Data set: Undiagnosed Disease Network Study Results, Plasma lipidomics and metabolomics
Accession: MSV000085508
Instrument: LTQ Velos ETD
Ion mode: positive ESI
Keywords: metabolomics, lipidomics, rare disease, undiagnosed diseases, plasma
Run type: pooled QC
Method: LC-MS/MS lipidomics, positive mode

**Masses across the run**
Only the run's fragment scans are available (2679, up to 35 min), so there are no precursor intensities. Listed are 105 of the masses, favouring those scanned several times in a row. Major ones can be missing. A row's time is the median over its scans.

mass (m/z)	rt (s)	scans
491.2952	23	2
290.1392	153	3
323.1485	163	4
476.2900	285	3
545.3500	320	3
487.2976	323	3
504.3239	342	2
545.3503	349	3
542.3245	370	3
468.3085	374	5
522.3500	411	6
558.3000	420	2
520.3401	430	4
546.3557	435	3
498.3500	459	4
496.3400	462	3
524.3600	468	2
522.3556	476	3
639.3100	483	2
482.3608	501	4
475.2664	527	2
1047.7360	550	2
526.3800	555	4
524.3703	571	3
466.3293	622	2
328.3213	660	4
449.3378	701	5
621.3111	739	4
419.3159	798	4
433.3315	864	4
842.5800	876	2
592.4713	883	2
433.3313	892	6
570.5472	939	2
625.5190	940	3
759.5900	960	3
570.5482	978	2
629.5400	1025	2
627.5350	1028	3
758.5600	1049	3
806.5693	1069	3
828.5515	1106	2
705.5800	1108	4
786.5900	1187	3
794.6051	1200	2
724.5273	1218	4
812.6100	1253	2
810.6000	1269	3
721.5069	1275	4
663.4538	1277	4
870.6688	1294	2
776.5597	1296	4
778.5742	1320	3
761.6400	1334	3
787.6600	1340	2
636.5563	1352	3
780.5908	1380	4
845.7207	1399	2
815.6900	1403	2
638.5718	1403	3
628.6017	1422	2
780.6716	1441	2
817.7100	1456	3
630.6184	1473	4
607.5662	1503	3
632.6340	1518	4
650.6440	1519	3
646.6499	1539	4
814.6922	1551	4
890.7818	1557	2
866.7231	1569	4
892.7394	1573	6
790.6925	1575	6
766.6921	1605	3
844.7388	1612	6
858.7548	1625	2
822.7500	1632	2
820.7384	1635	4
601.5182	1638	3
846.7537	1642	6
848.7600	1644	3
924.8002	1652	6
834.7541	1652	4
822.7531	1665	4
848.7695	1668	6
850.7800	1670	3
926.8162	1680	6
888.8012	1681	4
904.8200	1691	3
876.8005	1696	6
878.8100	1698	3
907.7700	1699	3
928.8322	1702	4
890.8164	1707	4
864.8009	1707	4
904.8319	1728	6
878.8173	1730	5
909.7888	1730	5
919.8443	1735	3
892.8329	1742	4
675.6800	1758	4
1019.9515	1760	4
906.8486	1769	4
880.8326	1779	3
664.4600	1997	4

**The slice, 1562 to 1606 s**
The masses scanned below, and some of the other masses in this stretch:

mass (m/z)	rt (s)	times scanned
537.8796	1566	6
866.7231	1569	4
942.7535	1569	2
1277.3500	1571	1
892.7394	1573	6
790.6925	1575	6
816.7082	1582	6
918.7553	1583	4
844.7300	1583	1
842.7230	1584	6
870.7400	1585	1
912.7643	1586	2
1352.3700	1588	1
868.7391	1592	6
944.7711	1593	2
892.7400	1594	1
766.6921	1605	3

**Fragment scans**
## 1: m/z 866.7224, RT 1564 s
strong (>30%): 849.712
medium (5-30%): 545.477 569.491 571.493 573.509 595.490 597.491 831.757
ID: Ion formula probably C55H96NO6+.

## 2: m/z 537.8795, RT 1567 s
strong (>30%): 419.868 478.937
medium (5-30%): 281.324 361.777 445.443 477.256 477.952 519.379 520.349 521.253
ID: Reads as inorganic or metal-containing ion. This scan alone may not settle the call.

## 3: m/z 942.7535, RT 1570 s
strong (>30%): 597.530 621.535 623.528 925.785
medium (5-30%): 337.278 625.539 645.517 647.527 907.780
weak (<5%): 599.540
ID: Ion formula probably C61H100NO6+.
Fragment ions: m/z 625.539 C38H73O6+; m/z 621.535 C38H71NO5+•; m/z 599.540 C40H71O3+; m/z 597.530 C43H67N+•; m/z 337.278 C24H35N+•

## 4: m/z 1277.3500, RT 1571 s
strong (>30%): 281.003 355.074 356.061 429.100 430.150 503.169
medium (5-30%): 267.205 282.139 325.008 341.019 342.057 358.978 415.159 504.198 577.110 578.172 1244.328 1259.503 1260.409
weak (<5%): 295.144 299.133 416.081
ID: Reads as siloxane background ion. This scan alone may not settle the call.

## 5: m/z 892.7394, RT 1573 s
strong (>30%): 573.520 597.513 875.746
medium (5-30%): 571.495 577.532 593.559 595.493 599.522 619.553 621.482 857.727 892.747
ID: Ion formula probably C57H98NO6+.

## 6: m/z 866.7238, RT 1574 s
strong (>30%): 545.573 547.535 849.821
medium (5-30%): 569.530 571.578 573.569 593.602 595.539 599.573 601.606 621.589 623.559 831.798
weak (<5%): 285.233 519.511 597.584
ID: Ion formula probably C55H96NO6+.

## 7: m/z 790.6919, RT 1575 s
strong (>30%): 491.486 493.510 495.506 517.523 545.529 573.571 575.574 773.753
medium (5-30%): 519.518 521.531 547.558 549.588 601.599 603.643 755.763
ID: Ion formula probably C49H92NO6+. This scan alone may not settle the call.

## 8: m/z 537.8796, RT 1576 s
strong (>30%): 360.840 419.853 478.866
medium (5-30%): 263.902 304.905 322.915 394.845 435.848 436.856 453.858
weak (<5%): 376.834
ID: Reads as inorganic or metal-containing ion.

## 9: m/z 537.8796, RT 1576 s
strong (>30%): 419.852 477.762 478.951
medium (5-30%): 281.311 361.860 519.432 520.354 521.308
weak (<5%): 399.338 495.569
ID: Reads as inorganic or metal-containing ion.

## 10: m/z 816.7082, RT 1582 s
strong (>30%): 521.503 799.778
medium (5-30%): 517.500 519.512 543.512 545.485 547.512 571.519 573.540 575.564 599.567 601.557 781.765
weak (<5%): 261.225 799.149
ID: Ion formula probably C51H94NO6+.

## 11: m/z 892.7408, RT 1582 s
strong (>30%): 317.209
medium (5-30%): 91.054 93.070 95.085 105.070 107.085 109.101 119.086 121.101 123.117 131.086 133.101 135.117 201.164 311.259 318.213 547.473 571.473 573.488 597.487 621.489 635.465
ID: Ion formula C57H98NO6+; adduct and structure open.
Fragment ions: m/z 635.465 C41H63O5+; m/z 621.489 C41H65O4+; m/z 597.487 C39H65O4+; m/z 573.488 C37H65O4+; m/z 571.473 C37H63O4+; m/z 547.473 C35H63O4+; m/z 311.259 C19H35O3+; m/z 201.164 C15H21+; m/z 135.117 C10H15+; m/z 133.101 C10H13+; m/z 131.086 C10H11+; m/z 123.117 C9H15+; m/z 121.101 C9H13+; m/z 119.086 C9H11+; m/z 109.101 C8H13+; m/z 107.085 C8H11+; m/z 105.070 C8H9+; m/z 95.085 C7H11+; m/z 93.070 C7H9+; m/z 91.054 C7H7+

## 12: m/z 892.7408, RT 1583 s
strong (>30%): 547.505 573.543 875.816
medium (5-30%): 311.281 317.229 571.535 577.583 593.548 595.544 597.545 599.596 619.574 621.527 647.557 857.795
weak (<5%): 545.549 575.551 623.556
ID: Ion formula probably C57H98NO6+. This scan alone may not settle the call.

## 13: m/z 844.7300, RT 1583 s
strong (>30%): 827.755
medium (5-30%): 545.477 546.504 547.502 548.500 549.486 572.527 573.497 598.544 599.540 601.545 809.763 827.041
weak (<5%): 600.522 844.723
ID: Ion formula C53H96NO6+; adduct and structure open. The selected precursor is its M+2 isotope peak.

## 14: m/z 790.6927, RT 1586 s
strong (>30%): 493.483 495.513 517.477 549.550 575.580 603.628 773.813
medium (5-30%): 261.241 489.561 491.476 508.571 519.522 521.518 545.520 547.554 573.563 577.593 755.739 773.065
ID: Ion formula probably C49H92NO6+.

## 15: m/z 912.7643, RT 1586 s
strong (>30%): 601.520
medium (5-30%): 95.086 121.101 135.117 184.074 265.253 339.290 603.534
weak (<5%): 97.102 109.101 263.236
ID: Ion formula probably C57H102NO7+.
Fragment ions: m/z 603.534 C39H71O4+; m/z 601.520 C39H69O4+; m/z 339.290 C21H39O3+; m/z 265.253 C18H33O+; m/z 263.236 C18H31O+; m/z 135.117 C10H15+; m/z 121.101 C9H13+; m/z 109.101 C8H13+; m/z 97.102 C7H13+; m/z 95.086 C7H11+

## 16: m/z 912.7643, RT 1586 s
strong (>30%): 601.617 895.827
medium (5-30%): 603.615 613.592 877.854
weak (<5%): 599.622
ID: Ion formula probably C57H102NO7+. This scan alone may not settle the call.

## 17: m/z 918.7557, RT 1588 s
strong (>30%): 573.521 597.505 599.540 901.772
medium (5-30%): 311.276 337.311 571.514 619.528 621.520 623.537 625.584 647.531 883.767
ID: Ion formula probably C59H100NO6+.

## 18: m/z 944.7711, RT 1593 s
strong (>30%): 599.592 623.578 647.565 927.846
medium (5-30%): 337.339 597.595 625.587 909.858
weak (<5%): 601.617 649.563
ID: Ion formula probably C61H102NO6+.

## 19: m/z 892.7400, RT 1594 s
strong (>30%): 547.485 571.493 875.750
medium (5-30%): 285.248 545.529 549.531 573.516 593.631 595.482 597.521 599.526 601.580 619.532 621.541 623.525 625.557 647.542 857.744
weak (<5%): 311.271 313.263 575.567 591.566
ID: Ion formula probably C57H98NO6+.
Fragment ions: m/z 647.542 C44H71O3+; m/z 625.557 C42H73O3+; m/z 623.525 C38H71O6+; m/z 619.532 C39H71O5+; m/z 599.526 C36H71O6+; m/z 571.493 C34H67O6+; m/z 547.485 C39H63O+; m/z 545.529 C37H69O2+

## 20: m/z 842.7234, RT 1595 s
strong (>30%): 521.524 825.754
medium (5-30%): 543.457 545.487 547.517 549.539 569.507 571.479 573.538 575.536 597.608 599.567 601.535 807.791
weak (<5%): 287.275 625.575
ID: Ion formula probably C53H96NO6+. Some main peaks are unassigned, so the spectrum may be mixed.

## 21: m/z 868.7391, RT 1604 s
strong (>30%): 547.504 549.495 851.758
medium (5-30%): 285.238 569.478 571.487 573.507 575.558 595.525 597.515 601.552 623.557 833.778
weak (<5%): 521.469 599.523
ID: Ion formula probably C55H98NO6+.

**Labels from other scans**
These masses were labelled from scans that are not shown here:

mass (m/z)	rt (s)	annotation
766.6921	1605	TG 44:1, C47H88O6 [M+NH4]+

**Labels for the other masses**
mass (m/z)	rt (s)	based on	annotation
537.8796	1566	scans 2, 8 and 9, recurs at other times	probably an inorganic or metal-containing ion (perhaps background, or a peak's tail)
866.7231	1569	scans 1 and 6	tentatively C55H96NO6+
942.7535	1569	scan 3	tentatively C61H100NO6+
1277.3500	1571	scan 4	probably a siloxane background ion
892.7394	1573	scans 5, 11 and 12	tentatively C57H98NO6+
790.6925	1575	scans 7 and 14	tentatively C49H92NO6+
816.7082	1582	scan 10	tentatively C51H94NO6+
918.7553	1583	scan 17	tentatively C59H100NO6+
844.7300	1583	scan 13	perhaps an isotope peak of C53H96NO6+
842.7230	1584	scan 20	tentatively C53H96NO6+ (the spectrum may be mixed)
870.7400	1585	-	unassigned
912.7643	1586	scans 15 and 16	tentatively C57H102NO7+
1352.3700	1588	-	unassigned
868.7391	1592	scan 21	tentatively C55H98NO6+
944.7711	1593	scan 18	tentatively C61H102NO6+
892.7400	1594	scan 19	tentatively C57H98NO6+